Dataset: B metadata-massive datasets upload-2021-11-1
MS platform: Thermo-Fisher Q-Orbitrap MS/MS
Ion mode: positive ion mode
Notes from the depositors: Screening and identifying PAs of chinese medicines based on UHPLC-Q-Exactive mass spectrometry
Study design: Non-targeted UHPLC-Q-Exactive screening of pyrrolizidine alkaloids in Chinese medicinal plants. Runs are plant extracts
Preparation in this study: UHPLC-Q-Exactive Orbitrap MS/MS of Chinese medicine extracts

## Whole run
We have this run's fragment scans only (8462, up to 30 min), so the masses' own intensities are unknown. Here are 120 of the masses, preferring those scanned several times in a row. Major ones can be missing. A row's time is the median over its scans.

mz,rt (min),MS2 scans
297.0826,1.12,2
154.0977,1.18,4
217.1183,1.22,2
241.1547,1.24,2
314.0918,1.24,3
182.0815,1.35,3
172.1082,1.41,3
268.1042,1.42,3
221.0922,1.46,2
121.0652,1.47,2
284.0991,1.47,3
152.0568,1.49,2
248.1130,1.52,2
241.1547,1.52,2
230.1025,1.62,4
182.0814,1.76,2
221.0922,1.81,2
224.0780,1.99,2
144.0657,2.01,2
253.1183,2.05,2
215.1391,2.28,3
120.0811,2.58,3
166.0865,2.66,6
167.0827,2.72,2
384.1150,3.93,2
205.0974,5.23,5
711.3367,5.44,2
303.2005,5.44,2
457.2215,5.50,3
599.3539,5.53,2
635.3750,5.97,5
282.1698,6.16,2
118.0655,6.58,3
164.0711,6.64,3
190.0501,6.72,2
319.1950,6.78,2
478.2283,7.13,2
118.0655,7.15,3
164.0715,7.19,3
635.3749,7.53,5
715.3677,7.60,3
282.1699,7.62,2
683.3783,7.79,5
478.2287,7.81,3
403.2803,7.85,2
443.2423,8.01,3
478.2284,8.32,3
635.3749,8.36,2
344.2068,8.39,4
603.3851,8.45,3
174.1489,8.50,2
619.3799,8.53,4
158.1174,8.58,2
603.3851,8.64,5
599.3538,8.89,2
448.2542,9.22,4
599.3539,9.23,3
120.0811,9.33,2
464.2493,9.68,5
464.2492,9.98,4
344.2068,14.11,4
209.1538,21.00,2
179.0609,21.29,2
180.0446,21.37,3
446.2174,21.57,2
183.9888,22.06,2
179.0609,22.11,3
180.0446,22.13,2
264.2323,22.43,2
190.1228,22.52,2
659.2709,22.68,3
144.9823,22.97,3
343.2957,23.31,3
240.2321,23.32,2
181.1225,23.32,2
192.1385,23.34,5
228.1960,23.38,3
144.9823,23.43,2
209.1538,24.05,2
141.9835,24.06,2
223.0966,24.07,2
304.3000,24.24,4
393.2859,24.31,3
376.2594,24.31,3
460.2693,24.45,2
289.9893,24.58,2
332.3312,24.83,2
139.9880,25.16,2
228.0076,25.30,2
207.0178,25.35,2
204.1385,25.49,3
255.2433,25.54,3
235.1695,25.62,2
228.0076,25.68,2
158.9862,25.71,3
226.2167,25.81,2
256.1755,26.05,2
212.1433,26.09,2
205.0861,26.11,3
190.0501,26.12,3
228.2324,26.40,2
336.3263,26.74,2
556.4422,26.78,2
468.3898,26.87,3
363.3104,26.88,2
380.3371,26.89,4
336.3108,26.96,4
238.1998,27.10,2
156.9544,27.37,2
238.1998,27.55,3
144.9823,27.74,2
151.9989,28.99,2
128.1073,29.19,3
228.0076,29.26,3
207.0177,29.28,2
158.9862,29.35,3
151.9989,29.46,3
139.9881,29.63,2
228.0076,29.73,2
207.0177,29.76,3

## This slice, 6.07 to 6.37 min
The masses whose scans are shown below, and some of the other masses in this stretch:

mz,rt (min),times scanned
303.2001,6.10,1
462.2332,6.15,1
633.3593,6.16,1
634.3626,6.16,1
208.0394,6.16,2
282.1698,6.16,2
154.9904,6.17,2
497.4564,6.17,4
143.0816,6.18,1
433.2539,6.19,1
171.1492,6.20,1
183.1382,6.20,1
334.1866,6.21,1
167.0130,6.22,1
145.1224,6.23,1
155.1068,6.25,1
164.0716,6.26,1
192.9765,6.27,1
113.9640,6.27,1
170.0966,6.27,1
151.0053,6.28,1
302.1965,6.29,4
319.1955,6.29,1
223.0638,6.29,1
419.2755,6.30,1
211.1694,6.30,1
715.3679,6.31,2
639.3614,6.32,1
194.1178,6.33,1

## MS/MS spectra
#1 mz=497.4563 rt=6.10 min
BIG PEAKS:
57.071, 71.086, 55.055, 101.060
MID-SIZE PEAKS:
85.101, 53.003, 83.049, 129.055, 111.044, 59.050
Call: Best ion formula, uncertain: C31H61O4+. Class: Fatty Acyls.
Fragment ions: 129.055: C6H9O3+ | 111.044: C6H7O2+ | 101.060: C5H9O2+ | 85.101: C6H13+ | 83.049: C5H7O+ | 71.086: C5H11+ | 59.050: C3H7O+ | 57.071: C4H9+ | 55.055: C4H7+ | 53.003: C3HO+

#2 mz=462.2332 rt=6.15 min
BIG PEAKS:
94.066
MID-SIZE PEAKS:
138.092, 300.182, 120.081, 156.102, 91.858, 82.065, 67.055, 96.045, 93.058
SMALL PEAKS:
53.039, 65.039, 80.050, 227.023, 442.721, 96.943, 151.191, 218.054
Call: C21H36NO10+; most likely C21H35NO10 as [M+H]+. No structure assigned.
Fragment ions: 300.182: C15H26NO5+ | 156.102: C8H14NO2+ | 138.092: C8H12NO+ | 120.081: C8H10N+ | 96.045: C5H6NO+ | 94.066: C6H8N+ | 82.065: C5H8N+ | 80.050: C5H6N+ | 67.055: C5H7+ | 65.039: C5H5+ | 53.039: C4H5+

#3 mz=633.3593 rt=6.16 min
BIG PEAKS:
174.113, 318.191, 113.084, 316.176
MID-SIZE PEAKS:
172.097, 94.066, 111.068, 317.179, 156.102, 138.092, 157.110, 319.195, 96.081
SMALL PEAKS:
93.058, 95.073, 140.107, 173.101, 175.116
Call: Fragments with one fitting formula: 174.113 C8H16NO3+, 172.097 C8H14NO3+, 156.102 C8H14NO2+, 138.092 C8H12NO+, 96.081 C6H10N+, 94.066 C6H8N+. Formula candidates: C30H53N2O12+ 0.14. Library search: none.

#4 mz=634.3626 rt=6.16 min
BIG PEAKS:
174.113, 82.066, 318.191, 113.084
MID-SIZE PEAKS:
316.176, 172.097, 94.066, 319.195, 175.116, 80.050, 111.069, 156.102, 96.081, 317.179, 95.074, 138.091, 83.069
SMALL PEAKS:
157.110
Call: Fragments with one fitting formula: 174.113 C8H16NO3+, 172.097 C8H14NO3+, 156.102 C8H14NO2+, 138.091 C8H12NO+, 96.081 C6H10N+, 94.066 C6H8N+, 82.066 C5H8N+, 80.050 C5H6N+. No confident formula. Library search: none.

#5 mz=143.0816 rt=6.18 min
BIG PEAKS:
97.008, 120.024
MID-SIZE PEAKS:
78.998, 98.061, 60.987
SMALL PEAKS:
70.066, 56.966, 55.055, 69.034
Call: Best ion formula, uncertain: C6H11N2O2+. Much of the strong signal is not assigned to this ion.

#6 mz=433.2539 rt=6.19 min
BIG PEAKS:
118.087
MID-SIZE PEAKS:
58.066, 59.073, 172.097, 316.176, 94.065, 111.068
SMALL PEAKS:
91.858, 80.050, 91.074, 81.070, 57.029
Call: Fragments with one fitting formula: 172.097 C8H14NO3+, 118.087 C5H12NO2+, 94.065 C6H8N+. Formula candidates: C20H37N2O8+ 0.11. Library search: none.

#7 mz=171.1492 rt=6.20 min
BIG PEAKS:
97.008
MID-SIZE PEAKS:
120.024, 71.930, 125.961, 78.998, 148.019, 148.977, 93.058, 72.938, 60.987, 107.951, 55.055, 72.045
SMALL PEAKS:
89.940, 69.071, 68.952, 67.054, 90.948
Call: Best ion formula, uncertain: C9H19N2O+. This spectrum alone may not be enough to confirm it. Much of the strong signal is not assigned to this ion.

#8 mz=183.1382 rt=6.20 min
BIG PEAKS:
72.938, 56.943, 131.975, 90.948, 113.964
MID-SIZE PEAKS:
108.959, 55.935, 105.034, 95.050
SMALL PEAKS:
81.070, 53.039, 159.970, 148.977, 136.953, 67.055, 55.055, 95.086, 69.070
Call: Best ion formula, uncertain: C11H19O2+. This spectrum alone may not be enough to confirm it. Much of the strong signal is not assigned to this ion.

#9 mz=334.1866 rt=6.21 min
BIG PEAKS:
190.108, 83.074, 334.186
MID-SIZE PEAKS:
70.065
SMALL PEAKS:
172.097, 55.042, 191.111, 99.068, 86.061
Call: C15H28NO7+; most likely C15H27NO7 as [M+H]+. No structure assigned. Class: Pyrrolizidines.
Fragment ions: 334.186: C15H28NO7+ precursor | 190.108: C8H16NO4+ | 172.097: C8H14NO3+ | 70.065: C4H8N+

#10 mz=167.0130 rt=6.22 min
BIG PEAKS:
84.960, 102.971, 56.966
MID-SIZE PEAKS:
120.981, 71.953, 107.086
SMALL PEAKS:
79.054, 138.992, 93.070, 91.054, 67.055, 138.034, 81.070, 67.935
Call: Likely calcium adduct ion: CaC5H7N2O2+.

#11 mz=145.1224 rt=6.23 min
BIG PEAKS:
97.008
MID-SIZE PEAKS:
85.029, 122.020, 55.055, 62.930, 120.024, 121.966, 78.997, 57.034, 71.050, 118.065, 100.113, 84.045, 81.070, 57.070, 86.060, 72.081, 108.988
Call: C8H17O2+; most likely C8H16O2 as [M+H]+. No structure assigned. Much of the strong signal is not assigned to this ion.

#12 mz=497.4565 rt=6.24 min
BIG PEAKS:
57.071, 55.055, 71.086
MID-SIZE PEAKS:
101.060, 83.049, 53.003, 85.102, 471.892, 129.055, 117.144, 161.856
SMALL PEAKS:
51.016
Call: Best ion formula, uncertain: C31H61O4+. Class: Fatty Acyls.
Fragment ions: 129.055: C6H9O3+ | 101.060: C5H9O2+ | 85.102: C6H13+ | 83.049: C5H7O+ | 71.086: C5H11+ | 57.071: C4H9+ | 55.055: C4H7+ | 53.003: C3HO+

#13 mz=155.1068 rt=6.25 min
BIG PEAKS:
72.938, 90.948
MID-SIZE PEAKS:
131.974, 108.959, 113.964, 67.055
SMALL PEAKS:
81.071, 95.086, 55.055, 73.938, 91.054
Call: C9H15O2+; most likely C9H14O2 as [M+H]+. No structure assigned. Much of the strong signal is not assigned to this ion.

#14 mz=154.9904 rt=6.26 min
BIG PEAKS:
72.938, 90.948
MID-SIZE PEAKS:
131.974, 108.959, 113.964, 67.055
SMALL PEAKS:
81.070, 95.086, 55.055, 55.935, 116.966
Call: Likely iron adduct ion: FeC4H7N2O+.

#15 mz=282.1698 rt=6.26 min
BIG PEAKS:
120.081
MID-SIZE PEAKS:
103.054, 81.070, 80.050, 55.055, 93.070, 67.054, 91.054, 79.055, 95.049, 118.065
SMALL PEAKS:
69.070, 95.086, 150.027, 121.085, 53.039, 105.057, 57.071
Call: C15H24NO4+; most likely C15H23NO4 as [M+H]+. No structure assigned.
Fragment ions: 120.081: C8H10N+ | 118.065: C8H8N+ | 103.054: C8H7+ | 95.086: C7H11+ | 95.049: C6H7O+ | 93.070: C7H9+ | 91.054: C7H7+ | 81.070: C6H9+ | 80.050: C5H6N+ | 79.055: C6H7+ | 69.070: C5H9+ | 67.054: C5H7+ | 55.055: C4H7+

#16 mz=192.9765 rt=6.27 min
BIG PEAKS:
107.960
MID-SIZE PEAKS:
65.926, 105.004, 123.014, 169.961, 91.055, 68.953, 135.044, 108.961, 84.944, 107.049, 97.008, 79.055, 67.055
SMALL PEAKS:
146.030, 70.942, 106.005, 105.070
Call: No confident formula. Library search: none.

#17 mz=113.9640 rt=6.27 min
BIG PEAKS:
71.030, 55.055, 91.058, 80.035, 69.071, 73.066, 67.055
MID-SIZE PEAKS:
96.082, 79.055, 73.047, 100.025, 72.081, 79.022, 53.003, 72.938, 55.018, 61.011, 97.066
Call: No confident formula. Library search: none.

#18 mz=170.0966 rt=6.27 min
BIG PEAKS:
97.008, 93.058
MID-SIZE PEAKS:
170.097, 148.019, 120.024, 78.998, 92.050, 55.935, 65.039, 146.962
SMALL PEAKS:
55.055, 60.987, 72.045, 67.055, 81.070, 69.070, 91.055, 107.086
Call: Composition C12H12N+; not identified further.

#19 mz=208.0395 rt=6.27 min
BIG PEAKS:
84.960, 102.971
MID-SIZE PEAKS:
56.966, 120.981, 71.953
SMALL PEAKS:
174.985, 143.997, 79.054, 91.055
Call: Likely inorganic or metal-containing ion.

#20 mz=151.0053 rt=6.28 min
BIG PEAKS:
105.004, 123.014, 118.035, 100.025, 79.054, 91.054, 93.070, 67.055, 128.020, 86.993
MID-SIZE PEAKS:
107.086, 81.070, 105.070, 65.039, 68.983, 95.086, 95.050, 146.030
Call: No confident formula. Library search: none.

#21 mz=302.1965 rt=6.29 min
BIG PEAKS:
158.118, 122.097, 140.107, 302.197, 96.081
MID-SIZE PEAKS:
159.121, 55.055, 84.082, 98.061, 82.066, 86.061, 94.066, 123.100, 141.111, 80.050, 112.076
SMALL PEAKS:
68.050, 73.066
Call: C15H28NO5+; most likely C15H27NO5 as [M+H]+. No structure assigned.
Fragment ions: 302.197: C15H28NO5+ precursor | 158.118: C8H16NO2+ | 140.107: C8H14NO+ | 122.097: C8H12N+ | 112.076: C6H10NO+ | 98.061: C5H8NO+ | 96.081: C6H10N+ | 94.066: C6H8N+ | 86.061: C4H8NO+ | 84.082: C5H10N+ | 82.066: C5H8N+ | 80.050: C5H6N+ | 55.055: C4H7+
Structure candidates for C15H27NO5 [M+H]+, most likely first: Megalanthonine, CC(C)C(O)(C(=O)OCC1CCN2CCC(O)C12)C(C)O, p=34% | Trachelanthine, CC(C)C(O)(C(=O)OCC1CC[N+]2([O-])CCCC12)C(C)O, p=22% | CC(C)C(O)(C(=O)OC1CCN2CCC(CO)C12)C(C)O, p=3% | CC(C)C(O)(CO)CC(=O)OCC1CCN2CCC(O)C12, p=3% | none of these, p=38%

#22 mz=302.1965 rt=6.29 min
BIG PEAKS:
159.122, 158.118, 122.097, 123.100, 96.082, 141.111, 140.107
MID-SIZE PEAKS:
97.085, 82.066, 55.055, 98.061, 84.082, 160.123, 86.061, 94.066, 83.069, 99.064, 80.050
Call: C15H28NO5+; most likely C15H27NO5 as [M+H]+. No structure assigned.
Fragment ions: 158.118: C8H16NO2+ | 140.107: C8H14NO+ | 122.097: C8H12N+ | 98.061: C5H8NO+ | 96.082: C6H10N+ | 94.066: C6H8N+ | 86.061: C4H8NO+ | 84.082: C5H10N+ | 82.066: C5H8N+ | 80.050: C5H6N+ | 55.055: C4H7+
Structure candidates for C15H27NO5 [M+H]+, most likely first: Megalanthonine, CC(C)C(O)(C(=O)OCC1CCN2CCC(O)C12)C(C)O, p=6% | Trachelanthine, CC(C)C(O)(C(=O)OCC1CC[N+]2([O-])CCCC12)C(C)O, p=6% | none of these, p=88%

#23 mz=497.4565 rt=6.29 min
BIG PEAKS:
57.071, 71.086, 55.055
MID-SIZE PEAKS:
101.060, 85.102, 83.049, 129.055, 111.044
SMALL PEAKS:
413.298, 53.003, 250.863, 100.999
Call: Best ion formula, uncertain: C31H61O4+. Class: Fatty Acyls.
Fragment ions: 129.055: C6H9O3+ | 111.044: C6H7O2+ | 101.060: C5H9O2+ | 85.102: C6H13+ | 83.049: C5H7O+ | 71.086: C5H11+ | 57.071: C4H9+ | 55.055: C4H7+

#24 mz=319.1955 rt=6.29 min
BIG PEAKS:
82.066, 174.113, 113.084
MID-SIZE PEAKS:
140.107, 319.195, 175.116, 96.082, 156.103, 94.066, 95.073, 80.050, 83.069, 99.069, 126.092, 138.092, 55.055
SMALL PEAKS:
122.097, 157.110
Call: No confident formula. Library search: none.

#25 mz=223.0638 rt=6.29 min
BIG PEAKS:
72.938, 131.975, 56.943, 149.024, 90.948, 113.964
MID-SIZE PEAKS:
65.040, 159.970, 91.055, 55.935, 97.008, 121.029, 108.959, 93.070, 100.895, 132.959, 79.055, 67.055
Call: Likely iron adduct ion: FeC8H15N4+.

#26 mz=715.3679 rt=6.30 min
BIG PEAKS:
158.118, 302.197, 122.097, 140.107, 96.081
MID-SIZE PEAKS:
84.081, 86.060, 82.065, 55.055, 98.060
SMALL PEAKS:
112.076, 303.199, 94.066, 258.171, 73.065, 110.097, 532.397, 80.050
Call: Fragments with one fitting formula: 158.118 C8H16NO2+, 140.107 C8H14NO+, 122.097 C8H12N+, 98.060 C5H8NO+, 96.081 C6H10N+, 86.060 C4H8NO+, 84.081 C5H10N+, 82.065 C5H8N+, 55.055 C4H7+. No confident formula. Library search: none.

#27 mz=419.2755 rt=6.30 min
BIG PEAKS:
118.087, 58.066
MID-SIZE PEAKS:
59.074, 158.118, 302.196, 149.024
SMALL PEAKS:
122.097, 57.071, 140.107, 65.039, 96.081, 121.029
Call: Formula candidates: C20H39N2O7+ 0.55. Under C20H39N2O7+: fragment formulas: 302.196 C15H28NO5+, 158.118 C8H16NO2+, 149.024 C8H5O3+, 118.087 C5H12NO2+, 58.066 C3H8N+. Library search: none.

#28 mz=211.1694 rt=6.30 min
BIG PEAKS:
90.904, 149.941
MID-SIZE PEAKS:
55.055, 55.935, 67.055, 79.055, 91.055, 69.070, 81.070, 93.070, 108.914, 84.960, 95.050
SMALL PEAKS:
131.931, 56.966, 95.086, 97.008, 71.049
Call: C13H23O2+; most likely C13H22O2 as [M+H]+. No structure assigned. Much of the strong signal is not assigned to this ion.

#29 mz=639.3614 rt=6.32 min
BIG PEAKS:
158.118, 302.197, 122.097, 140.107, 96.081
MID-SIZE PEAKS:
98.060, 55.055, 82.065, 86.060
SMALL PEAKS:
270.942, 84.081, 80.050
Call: Fragments with one fitting formula: 158.118 C8H16NO2+, 140.107 C8H14NO+, 122.097 C8H12N+, 98.060 C5H8NO+, 96.081 C6H10N+, 86.060 C4H8NO+, 82.065 C5H8N+, 55.055 C4H7+. Formula candidates: C31H51N4O10+ 0.22; C34H52N2NaO8+ 0.11. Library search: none.

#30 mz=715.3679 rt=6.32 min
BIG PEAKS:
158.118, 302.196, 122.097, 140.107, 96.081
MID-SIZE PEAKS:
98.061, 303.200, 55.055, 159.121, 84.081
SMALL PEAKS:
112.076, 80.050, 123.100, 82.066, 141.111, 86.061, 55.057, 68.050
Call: Fragments with one fitting formula: 158.118 C8H16NO2+, 140.107 C8H14NO+, 122.097 C8H12N+, 96.081 C6H10N+, 84.081 C5H10N+, 55.055 C4H7+. No confident formula. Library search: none.

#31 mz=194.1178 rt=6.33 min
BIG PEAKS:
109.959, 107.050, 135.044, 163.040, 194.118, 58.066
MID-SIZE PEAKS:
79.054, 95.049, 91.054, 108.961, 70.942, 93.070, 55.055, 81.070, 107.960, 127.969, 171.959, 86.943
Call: C11H16NO2+; most likely C11H15NO2 as [M+H]+. No structure assigned.
Fragment ions: 194.118: C11H16NO2+ precursor | 135.044: C8H7O2+ (loss of C3H9N) | 107.050: C7H7O+ (loss of C4H9NO) | 95.049: C6H7O+ (loss of C5H9NO) | 93.070: C7H9+ | 91.054: C7H7+ | 81.070: C6H9+ | 79.054: C6H7+ | 58.066: C3H8N+ | 55.055: C4H7+

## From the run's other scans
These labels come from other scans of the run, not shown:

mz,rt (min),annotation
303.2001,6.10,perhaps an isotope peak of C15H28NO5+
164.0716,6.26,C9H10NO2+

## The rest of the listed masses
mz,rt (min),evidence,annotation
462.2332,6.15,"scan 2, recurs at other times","probably C21H35NO10 [M+H]+ (perhaps background, or a peak's tail)"
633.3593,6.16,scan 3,unknown
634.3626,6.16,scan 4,unknown
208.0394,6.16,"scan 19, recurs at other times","probably an inorganic or metal-containing ion (perhaps background, or a peak's tail)"
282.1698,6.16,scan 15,probably C15H23NO4 [M+H]+
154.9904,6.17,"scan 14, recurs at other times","probably an iron adduct ion (perhaps background, or a peak's tail)"
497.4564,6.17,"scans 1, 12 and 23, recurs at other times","tentatively C31H61O4+ (perhaps background, or a peak's tail)"
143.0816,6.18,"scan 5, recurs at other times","tentatively C6H11N2O2+ (the spectrum may be mixed) (perhaps background, or a peak's tail)"
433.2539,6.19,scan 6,unknown
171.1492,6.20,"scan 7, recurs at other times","tentatively C9H19N2O+ (the spectrum may be mixed) (perhaps background, or a peak's tail)"
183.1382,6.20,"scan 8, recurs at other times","tentatively C11H19O2+ (the spectrum may be mixed) (perhaps background, or a peak's tail)"
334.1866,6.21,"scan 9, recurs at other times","probably C15H27NO7 [M+H]+ (perhaps background, or a peak's tail)"
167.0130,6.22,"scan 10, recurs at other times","probably a calcium adduct ion (perhaps background, or a peak's tail)"
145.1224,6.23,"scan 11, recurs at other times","probably C8H16O2 [M+H]+ (the spectrum may be mixed) (perhaps background, or a peak's tail)"
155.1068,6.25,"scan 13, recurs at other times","probably C9H14O2 [M+H]+ (the spectrum may be mixed) (perhaps background, or a peak's tail)"
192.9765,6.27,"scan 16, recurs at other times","unknown (perhaps background, or a peak's tail)"
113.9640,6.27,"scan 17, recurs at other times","unknown (perhaps background, or a peak's tail)"
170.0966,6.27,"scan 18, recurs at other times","probably C12H12N+ (perhaps background, or a peak's tail)"
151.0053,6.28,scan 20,unknown
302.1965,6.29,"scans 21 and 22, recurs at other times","probably C15H27NO5 [M+H]+ (perhaps background, or a peak's tail)"
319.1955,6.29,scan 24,unknown
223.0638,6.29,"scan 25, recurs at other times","probably an iron adduct ion (perhaps background, or a peak's tail)"
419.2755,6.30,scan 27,unknown
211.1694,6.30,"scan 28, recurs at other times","probably C13H22O2 [M+H]+ (the spectrum may be mixed) (perhaps background, or a peak's tail)"
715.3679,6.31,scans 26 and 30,unknown
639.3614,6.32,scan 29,unknown
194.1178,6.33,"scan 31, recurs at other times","probably C11H15NO2 [M+H]+ (perhaps background, or a peak's tail)"